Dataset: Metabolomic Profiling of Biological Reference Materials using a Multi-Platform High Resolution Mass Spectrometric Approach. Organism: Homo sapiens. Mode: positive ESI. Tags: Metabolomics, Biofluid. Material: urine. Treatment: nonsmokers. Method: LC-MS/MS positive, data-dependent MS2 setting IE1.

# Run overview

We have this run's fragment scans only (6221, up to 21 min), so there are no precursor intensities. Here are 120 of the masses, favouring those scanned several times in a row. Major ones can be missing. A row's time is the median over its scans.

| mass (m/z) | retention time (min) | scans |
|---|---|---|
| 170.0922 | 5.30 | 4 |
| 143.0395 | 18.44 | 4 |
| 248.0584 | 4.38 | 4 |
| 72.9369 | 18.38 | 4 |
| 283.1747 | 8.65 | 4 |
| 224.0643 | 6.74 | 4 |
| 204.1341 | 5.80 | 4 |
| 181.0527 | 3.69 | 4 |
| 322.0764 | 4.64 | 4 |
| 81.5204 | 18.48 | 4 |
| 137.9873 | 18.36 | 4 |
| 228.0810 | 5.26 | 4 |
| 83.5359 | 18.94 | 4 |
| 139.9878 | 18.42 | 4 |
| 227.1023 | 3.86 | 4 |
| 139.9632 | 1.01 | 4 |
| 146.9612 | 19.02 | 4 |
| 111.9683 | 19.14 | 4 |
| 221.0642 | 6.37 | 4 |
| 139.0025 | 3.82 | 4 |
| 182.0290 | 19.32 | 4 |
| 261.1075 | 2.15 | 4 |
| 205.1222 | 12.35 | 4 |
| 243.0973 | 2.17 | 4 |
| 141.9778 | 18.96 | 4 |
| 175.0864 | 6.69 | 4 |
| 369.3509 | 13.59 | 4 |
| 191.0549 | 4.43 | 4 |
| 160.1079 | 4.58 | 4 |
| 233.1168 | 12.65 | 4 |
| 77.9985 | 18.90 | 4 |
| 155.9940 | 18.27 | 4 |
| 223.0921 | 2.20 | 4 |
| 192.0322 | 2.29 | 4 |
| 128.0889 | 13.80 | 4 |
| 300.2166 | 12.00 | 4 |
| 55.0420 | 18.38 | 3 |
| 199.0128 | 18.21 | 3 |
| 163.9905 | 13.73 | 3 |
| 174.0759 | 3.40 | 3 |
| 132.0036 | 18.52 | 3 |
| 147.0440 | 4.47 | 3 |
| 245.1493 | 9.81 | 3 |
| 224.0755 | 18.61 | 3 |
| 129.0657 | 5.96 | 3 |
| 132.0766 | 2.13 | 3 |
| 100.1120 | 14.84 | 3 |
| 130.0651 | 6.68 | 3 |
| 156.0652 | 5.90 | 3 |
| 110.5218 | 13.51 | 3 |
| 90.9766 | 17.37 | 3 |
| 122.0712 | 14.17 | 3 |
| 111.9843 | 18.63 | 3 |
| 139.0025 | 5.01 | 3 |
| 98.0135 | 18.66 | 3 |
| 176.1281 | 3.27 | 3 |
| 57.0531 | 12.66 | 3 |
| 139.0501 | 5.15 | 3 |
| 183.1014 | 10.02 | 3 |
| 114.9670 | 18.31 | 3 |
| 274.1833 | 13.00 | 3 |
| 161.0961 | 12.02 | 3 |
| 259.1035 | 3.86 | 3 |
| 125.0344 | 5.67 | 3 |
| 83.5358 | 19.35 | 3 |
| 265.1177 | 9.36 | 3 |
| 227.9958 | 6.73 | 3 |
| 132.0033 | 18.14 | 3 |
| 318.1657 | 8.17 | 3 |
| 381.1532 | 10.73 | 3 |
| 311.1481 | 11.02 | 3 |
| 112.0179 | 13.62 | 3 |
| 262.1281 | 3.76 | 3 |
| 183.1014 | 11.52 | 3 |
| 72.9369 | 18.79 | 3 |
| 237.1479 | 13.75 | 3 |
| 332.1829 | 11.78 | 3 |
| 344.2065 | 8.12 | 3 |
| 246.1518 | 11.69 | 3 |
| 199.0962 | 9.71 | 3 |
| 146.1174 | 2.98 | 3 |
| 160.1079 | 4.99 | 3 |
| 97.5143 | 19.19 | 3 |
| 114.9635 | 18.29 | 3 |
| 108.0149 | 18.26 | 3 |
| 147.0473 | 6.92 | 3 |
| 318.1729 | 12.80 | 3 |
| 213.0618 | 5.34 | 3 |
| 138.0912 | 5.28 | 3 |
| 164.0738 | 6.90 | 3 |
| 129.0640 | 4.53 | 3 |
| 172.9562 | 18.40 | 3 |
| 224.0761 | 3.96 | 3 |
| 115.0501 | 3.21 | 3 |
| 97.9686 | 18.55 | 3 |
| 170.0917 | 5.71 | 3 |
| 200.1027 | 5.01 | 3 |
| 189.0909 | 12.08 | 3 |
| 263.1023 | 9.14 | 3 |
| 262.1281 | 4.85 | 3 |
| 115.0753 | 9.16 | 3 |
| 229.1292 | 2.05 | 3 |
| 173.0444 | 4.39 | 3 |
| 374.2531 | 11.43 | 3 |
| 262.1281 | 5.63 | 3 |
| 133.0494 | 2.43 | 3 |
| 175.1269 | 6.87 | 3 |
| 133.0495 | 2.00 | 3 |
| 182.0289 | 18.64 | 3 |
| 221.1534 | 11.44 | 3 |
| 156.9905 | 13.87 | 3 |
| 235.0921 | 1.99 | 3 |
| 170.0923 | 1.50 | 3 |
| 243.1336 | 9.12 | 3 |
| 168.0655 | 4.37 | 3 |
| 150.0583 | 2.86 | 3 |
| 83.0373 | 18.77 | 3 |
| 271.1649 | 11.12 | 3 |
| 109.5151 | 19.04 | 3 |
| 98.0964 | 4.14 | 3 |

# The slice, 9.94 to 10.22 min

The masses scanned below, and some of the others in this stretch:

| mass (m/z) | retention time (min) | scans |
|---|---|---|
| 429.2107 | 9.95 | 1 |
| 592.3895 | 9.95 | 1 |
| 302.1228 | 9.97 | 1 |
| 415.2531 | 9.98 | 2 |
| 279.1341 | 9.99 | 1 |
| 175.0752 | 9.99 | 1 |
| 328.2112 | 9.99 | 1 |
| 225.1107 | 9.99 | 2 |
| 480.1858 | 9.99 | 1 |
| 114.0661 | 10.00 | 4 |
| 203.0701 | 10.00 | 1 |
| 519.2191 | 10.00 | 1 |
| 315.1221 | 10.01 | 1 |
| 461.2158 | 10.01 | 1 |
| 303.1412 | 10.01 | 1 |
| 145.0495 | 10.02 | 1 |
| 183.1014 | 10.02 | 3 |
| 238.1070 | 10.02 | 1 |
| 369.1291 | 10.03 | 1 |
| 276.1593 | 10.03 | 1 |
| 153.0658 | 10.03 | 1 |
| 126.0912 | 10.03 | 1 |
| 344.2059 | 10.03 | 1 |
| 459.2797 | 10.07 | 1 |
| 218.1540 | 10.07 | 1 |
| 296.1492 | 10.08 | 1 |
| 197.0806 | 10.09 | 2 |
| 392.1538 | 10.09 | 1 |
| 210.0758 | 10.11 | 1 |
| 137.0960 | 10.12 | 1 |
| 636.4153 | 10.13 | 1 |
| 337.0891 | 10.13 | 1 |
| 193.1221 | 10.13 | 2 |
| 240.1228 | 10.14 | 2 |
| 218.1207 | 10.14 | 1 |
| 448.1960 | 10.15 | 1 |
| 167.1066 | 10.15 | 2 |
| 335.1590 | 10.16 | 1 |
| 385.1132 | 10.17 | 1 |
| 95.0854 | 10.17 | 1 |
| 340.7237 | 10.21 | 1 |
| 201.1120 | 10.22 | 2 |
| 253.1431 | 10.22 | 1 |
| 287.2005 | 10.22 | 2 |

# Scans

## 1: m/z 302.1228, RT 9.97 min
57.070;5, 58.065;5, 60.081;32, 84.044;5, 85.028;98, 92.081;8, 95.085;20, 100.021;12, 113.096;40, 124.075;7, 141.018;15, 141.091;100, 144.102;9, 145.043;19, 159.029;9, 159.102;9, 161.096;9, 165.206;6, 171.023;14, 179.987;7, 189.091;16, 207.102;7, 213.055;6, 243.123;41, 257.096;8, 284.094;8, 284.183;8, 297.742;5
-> Ion formula probably C13H20NO7+. This ion alone may not settle the call. Confidence 0.71.
Peaks:
  57.070 C4H9+
  85.028 C4H5O2+
  95.085 C7H11+
  113.096 C7H13O+ loss of C6H7NO6
  141.018 C6H5O4+ loss of C7H15NO3
  141.091 C8H13O2+ loss of C5H7NO5
  159.029 C6H7O5+ loss of C7H13NO2
  159.102 C8H15O3+ loss of C5H5NO4
  161.096 C11H13O+ loss of C2H7NO6
  189.091 C12H13O2+
  207.102 C12H15O3+ loss of CH5NO4
  213.055 C13H9O3+
  243.123 C12H19O5+ loss of CHNO2

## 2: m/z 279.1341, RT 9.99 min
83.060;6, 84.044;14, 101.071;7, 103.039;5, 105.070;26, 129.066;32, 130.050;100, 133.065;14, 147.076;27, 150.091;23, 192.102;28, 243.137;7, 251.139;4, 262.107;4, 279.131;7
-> Ion C14H19N2O4+, likely [M+H]+ of C14H18N2O4; structure open. Confidence 0.94.
Peaks:
  83.060 C4H7N2+ loss of C10H12O4
  84.044 C4H6NO+ loss of C10H13NO3
  101.071 C4H9N2O+ loss of C10H10O3
  103.039 C4H7O3+ loss of C10H12N2O
  105.070 C8H9+ loss of C6H10N2O4
  129.066 C5H9N2O2+ loss of C9H10O2
  130.050 C5H8NO3+ loss of C9H11NO
  133.065 C9H9O+ loss of C5H10N2O3
  147.076 C5H11N2O3+ loss of C9H8O
  150.091 C9H12NO+ loss of C5H7NO3
  192.102 C11H14NO2+ loss of C3H5NO2
  251.139 C13H19N2O3+ loss of CO
  262.107 C14H16NO4+ loss of NH3
  279.131 precursor

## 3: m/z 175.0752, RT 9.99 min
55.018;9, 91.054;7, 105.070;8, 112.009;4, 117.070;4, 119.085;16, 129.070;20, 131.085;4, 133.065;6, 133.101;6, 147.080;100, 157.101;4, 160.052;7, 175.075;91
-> Ion formula C11H11O2+; adduct and structure open. Confidence 1.00.
Peaks:
  55.018 C3H3O+ loss of C8H8O
  91.054 C7H7+ loss of C4H4O2
  105.070 C8H9+ loss of C3H2O2
  117.070 C9H9+ loss of C2H2O2
  119.085 C9H11+ loss of C2O2
  129.070 C10H9+ loss of CH2O2
  131.085 C10H11+ loss of CO2
  133.065 C9H9O+ loss of C2H2O
  147.080 C10H11O+ loss of CO
  175.075 precursor

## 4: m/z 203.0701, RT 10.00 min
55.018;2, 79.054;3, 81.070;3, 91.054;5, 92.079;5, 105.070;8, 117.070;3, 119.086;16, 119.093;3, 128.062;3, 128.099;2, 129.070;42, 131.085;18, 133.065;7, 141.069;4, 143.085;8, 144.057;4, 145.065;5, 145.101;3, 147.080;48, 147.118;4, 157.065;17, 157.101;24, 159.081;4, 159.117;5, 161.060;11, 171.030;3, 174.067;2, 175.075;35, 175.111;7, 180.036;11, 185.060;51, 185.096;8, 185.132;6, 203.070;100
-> Ion formula C12H11O3+; adduct and structure open. Confidence 1.00.
Peaks:
  55.018 C3H3O+ loss of C9H8O2
  79.054 C6H7+ loss of C6H4O3
  91.054 C7H7+ loss of C5H4O3
  105.070 C8H9+ loss of C4H2O3
  117.070 C9H9+ loss of C3H2O3
  119.086 C9H11+ loss of C3O3
  129.070 C10H9+ loss of C2H2O3
  131.085 C10H11+ loss of C2O3
  133.065 C9H9O+ loss of C3H2O2
  141.069 C11H9+ loss of CH2O3
  145.065 C10H9O+ loss of C2H2O2
  147.080 C10H11O+ loss of C2O2
  157.065 C11H9O+ loss of CH2O2
  159.081 C11H11O+ loss of CO2
  161.060 C10H9O2+ loss of C2H2O
  175.075 C11H11O2+ loss of CO
  185.060 C12H9O2+ loss of H2O
  203.070 precursor

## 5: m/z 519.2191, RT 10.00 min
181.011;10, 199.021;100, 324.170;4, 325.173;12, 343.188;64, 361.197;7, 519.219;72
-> Ion C25H36NaO10+, likely [M+Na]+ of C25H36O10; structure open. Confidence 0.87.
Peaks:
  181.011 C6H6NaO5+
  199.021 C6H8NaO6+
  343.188 C19H28NaO4+ loss of C6H8O6
  361.197 C19H30NaO5+ loss of C6H6O5
  519.219 precursor

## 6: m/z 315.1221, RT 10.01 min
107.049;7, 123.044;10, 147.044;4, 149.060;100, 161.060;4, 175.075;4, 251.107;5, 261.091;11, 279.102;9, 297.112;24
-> Ion C18H19O5+, likely [M+H]+ of C18H18O5; structure open. Confidence 0.96.
Ranked candidates for C18H18O5 [M+H]+:
  23% 4-Hydroxyenterolactone, O=C1OCC(Cc2cccc(O)c2)C1Cc1ccc(O)c(O)c1
  20% 4'-Hydroxyenterolactone, O=C1OCC(Cc2ccc(O)c(O)c2)C1Cc1cccc(O)c1
  6% 5-Hydroxyenterolactone, O=C1OCC(Cc2cccc(O)c2)C1Cc1cc(O)cc(O)c1
  5% 2'-Hydroxyenterolactone, O=C1OCC(Cc2cccc(O)c2O)C1Cc1cccc(O)c1
  46% not listed
Peaks:
  107.049 C7H7O+
  123.044 C7H7O2+ loss of C11H12O3
  147.044 C9H7O2+ loss of C9H12O3
  149.060 C9H9O2+ loss of C9H10O3
  161.060 C10H9O2+ loss of C8H10O3
  175.075 C11H11O2+ loss of C7H8O3
  251.107 C17H15O2+ loss of CH2O2 + H2O
  261.091 C18H13O2+ loss of 3 H2O
  279.102 C18H15O3+ loss of 2 H2O
  297.112 C18H17O4+ loss of H2O

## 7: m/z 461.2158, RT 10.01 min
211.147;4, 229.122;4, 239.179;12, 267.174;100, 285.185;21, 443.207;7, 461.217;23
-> Ion formula C25H33O8+; adduct and structure open. Confidence 0.98.
Peaks:
  211.147 C16H19+
  229.122 C15H17O2+
  239.179 C18H23+
  267.174 C19H23O+ loss of C6H10O7
  285.185 C19H25O2+ loss of C6H8O6
  443.207 C25H31O7+ loss of H2O
  461.217 precursor

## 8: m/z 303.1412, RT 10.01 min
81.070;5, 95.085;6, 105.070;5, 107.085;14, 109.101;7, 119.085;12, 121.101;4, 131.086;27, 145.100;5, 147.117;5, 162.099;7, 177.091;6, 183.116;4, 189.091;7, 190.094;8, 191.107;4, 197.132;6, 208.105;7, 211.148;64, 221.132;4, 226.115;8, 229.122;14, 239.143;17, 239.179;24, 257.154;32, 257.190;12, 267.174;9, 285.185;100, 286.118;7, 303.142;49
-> Ion formula probably C18H23O2S+. Confidence 0.64.
Peaks:
  81.070 C6H9+
  95.085 C7H11+
  105.070 C8H9+ loss of C10H14O2S
  107.085 C8H11+ loss of C10H12O2S
  109.101 C8H13+ loss of C10H10O2S
  119.085 C9H11+ loss of C9H12O2S
  121.101 C9H13+ loss of C9H10O2S
  131.086 C10H11+ loss of C8H12O2S
  145.100 C11H13+ loss of C7H10O2S
  147.117 C11H15+ loss of C7H8O2S
  177.091 C11H13O2+ loss of C7H10S
  183.116 C14H15+ loss of C4H8O2S
  189.091 C12H13O2+ loss of C6H10S
  191.107 C12H15O2+ loss of C6H8S
  197.132 C15H17+ loss of C3H6O2S
  211.148 C16H19+ loss of C2H4O2S
  221.132 C17H17+
  229.122 C15H17O2+ loss of C3H6S
  239.143 C17H19O+ loss of CH4OS
  239.179 C18H23+ loss of O2S
  257.154 C17H21O2+ loss of CH2S
  303.142 precursor

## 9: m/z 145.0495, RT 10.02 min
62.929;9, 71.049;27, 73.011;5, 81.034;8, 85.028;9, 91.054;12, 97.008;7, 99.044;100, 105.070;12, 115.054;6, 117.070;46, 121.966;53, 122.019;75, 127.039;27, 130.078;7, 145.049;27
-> Ion formula C6H9O4+; adduct and structure open. A better scan would help confirm this.

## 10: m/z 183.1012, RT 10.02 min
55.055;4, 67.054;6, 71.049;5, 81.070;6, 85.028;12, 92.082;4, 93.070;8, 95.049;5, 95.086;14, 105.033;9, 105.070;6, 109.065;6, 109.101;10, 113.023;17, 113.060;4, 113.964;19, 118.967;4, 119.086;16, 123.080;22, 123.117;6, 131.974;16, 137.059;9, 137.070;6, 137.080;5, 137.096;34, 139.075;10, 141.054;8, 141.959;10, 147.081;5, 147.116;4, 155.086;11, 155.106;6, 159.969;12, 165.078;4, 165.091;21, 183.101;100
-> Ion C10H15O3+, likely [M+H]+ of C10H14O3; structure open. Confidence 0.84.
Peaks:
  55.055 C4H7+ loss of C6H8O3
  67.054 C5H7+ loss of C5H8O3
  71.049 C4H7O+ loss of C6H8O2
  81.070 C6H9+ loss of C4H6O3
  85.028 C4H5O2+ loss of C6H10O
  93.070 C7H9+ loss of C3H6O3
  95.049 C6H7O+ loss of C4H8O2
  95.086 C7H11+ loss of C3H4O3
  105.033 C7H5O+
  105.070 C8H9+ loss of C2H6O3
  109.065 C7H9O+ loss of C3H6O2
  109.101 C8H13+ loss of C2H2O3
  113.023 C5H5O3+ loss of C5H10
  113.060 C6H9O2+ loss of C4H6O
  119.086 C9H11+ loss of CH2O2 + H2O
  123.080 C8H11O+ loss of C2H4O2
  137.059 C8H9O2+ loss of C2H6O
  137.096 C9H13O+ loss of CH2O2
  139.075 C8H11O2+ loss of C2H4O
  141.054 C7H9O3+ loss of C3H6
  147.081 C10H11O+ loss of 2 H2O
  155.106 C9H15O2+ loss of CO
  165.091 C10H13O2+ loss of H2O
  183.101 precursor

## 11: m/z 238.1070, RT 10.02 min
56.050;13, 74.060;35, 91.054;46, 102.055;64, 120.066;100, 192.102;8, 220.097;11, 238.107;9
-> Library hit: CC(O)C(NC(=O)Cc1ccccc1)C(=O)O; C12H15NO4; [M+H]+. A positional isomer or stereoisomer could give the same spectrum.
Peaks:
  56.050 C3H6N+ loss of C9H10O4
  74.060 C3H8NO+ loss of C9H8O3
  91.054 C7H7+ benzyl/tropylium
  102.055 C4H8NO2+ loss of C8H8O2
  120.066 C4H10NO3+ from *NC(C(=O)O)C(C)O
  192.102 C11H14NO2+ loss of CH2O2
  220.097 C12H14NO3+ loss of H2O
  238.107 precursor

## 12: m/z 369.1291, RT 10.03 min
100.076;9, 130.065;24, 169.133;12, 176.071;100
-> Ion C16H21N2O8+, likely [M+NH4]+ of C16H17NO8; structure open. Confidence 0.99.
Ranked candidates for C16H17NO8 [M+NH4]+:
  18% Indolylacetylglucuronide, O=C(Cc1c[nH]c2ccccc12)OC1OC(C(=O)O)C(O)C(O)C1O
  4% O=C(O)Cc1cn(C2OC(C(=O)O)C(O)C(O)C2O)c2ccccc12 (in silico)
  78% not listed
Peaks:
  100.076 C5H10NO+
  130.065 C9H8N+
  169.133 C9H17N2O+ loss of C7H4O7
  176.071 C10H10NO2+ loss of C6H11NO6

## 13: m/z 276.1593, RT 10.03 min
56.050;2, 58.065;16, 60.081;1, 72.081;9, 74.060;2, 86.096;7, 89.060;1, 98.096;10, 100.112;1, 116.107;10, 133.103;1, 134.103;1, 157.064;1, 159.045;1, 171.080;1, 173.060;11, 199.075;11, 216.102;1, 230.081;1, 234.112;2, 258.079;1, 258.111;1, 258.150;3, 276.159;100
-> Tentatively 4-Hydroxypropranolol, CC(C)NCC(O)COc1ccc(O)c2ccccc12 or a related isomer (C16H21NO3, [M+H]+). Confidence 0.53.
Ranked candidates for C16H21NO3 [M+H]+:
  41% 4-Hydroxypropranolol, CC(C)NCC(O)COc1ccc(O)c2ccccc12
  59% not listed
Peaks:
  56.050 C3H6N+
  58.065 C3H8N+
  60.081 C3H10N+
  72.081 C4H10N+
  74.060 C3H8NO+
  86.096 C5H12N+ loss of C11H10O3
  98.096 C6H12N+ loss of C10H10O3
  100.112 C6H14N+ loss of C10H8O3
  116.107 C6H14NO+ loss of C10H8O2
  157.064 C11H9O+ loss of C5H13NO2
  159.045 C10H7O2+ loss of C6H15NO
  171.080 C12H11O+ loss of C4H11NO2
  173.060 C11H9O2+ loss of C5H13NO
  199.075 C13H11O2+
  216.102 C13H14NO2+ loss of C3H8O
  234.112 C13H16NO3+ loss of C3H6
  276.159 precursor

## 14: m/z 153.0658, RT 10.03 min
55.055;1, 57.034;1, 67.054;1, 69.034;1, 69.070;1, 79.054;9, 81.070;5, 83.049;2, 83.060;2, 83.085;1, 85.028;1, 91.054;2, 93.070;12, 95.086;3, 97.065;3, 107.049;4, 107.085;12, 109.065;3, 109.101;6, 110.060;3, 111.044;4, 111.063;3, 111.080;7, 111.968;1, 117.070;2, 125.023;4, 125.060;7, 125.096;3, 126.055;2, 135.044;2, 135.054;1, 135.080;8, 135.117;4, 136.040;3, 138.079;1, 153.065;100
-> Ion C7H9N2O2+, likely [M+H]+ of C7H8N2O2; structure open.

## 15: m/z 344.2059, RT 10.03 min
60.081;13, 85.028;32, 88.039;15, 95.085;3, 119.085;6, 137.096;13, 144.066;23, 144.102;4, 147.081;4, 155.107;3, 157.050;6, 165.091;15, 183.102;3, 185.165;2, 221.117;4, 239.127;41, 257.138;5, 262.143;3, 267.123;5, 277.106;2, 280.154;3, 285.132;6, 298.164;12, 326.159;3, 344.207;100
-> CAR 10:2;O2, C17H29NO6, [M+H]+; acylcarnitine by its class-specific fragments. Only the carbons, unsaturation and extra oxygens of the chain are known.
Peaks:
  60.081 C3H10N+
  85.028 C4H5O2+
  88.039 C3H6NO2+
  95.085 C7H11+
  119.085 C9H11+
  137.096 C9H13O+
  144.066 C6H10NO3+
  144.102 C7H14NO2+
  147.081 C10H11O+
  155.107 C9H15O2+ loss of C8H15NO4
  157.050 C7H9O4+ loss of C10H21NO2
  165.091 C10H13O2+ loss of C7H17NO4
  183.102 C10H15O3+ loss of C7H15NO3
  239.127 C13H19O4+ loss of C4H11NO2
  257.138 C13H21O5+ loss of C4H9NO
  262.143 C15H20NO3+
  267.123 C14H19O5+
  280.154 C15H22NO4+
  285.132 C14H21O6+ loss of C3H9N
  298.164 C15H24NO5+ loss of C2H6O
  344.207 precursor

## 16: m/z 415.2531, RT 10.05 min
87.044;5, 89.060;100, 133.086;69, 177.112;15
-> [M+H]+ of C18H38O10. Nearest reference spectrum Nonaethylene glycol, OCCOCCOCCOCCOCCOCCOCCOCCOCCO; the fit is partial, so an isomer is as likely.
Peaks:
  87.044 C4H7O2+
  89.060 C4H9O2+
  133.086 C6H13O3+
  177.112 C8H17O4+

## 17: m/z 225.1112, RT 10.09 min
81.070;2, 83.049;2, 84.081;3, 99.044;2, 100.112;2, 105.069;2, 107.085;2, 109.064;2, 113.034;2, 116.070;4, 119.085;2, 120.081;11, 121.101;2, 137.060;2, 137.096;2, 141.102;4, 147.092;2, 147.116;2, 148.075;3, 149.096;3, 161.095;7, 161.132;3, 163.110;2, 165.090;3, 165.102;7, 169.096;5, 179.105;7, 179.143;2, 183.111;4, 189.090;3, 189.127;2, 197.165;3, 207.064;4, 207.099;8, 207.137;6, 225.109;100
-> Precursor loses 2 H2O to 189.090, CH2O2 to 179.105, C2H4O2 to 165.090, CH2O2 + H2O to 161.095. Small ions: 165.102 C9H13N2O+, 149.096 C10H13O+, 147.116 C11H15+, 147.092 C9H11N2+, 137.096 C9H13O+, 121.101 C9H13+, 120.081 C8H10N+, 119.085 C9H11+, 116.070 C5H10NO2+, 109.064 C7H9O+, 107.085 C8H11+, 105.069 C8H9+, 99.044 C5H7O2+, 84.081 C5H10N+, 83.049 C5H7O+, 81.070 C6H9+.

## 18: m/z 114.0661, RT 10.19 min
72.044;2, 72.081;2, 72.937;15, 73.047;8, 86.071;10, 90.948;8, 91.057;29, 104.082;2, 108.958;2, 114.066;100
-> Ion formula probably C4H8N3O+. This spectrum alone may not be enough to confirm it.

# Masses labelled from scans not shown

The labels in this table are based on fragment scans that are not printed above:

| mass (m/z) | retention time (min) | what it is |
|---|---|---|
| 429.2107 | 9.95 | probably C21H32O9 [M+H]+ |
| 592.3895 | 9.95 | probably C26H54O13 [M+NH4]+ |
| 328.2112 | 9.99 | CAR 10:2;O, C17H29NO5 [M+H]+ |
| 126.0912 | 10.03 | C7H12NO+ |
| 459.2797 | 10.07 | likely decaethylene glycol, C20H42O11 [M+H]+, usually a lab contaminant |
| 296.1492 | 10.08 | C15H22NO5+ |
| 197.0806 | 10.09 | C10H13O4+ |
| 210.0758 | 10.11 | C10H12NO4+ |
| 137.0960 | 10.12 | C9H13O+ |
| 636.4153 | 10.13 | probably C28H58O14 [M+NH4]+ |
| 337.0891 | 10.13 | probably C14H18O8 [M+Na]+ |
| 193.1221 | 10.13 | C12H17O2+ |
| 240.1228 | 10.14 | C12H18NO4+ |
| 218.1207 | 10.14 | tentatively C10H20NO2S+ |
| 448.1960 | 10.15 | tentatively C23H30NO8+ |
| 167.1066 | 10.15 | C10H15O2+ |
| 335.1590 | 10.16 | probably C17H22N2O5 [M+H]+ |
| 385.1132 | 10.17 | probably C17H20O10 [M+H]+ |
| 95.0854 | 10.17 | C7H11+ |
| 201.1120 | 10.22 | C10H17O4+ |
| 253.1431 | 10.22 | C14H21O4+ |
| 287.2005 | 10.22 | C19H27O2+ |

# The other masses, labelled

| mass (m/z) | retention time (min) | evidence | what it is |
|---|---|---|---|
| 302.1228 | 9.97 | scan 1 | tentatively C13H20NO7+ |
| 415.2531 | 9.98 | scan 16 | tentatively Nonaethylene glycol or an isomer, C18H38O10 [M+H]+, usually a lab contaminant |
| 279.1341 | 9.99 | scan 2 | probably C14H18N2O4 [M+H]+ |
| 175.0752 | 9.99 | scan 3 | C11H11O2+ |
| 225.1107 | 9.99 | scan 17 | unlabelled |
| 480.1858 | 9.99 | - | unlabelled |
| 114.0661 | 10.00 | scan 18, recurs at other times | tentatively C4H8N3O+ (perhaps background, or a peak's tail) |
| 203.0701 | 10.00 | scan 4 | C12H11O3+ |
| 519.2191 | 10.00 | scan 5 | probably C25H36O10 [M+Na]+ |
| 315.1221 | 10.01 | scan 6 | probably C18H18O5 [M+H]+ |
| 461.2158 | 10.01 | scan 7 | C25H33O8+ |
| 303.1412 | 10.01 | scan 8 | tentatively C18H23O2S+ |
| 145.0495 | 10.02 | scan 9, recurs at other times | probably C6H9O4+ (perhaps background, or a peak's tail) |
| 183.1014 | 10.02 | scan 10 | probably C10H14O3 [M+H]+ |
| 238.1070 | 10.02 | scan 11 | putatively CC(O)C(NC(=O)Cc1ccccc1)C(=O)O, C12H15NO4 [M+H]+ |
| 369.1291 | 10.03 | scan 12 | probably C16H17NO8 [M+NH4]+ |
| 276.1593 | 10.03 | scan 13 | tentatively 4-Hydroxypropranolol or an isomer, C16H21NO3 [M+H]+ |
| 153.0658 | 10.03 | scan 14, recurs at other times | probably C7H8N2O2 [M+H]+ (perhaps background, or a peak's tail) |
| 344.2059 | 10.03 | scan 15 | CAR 10:2;O2, C17H29NO6 [M+H]+ |
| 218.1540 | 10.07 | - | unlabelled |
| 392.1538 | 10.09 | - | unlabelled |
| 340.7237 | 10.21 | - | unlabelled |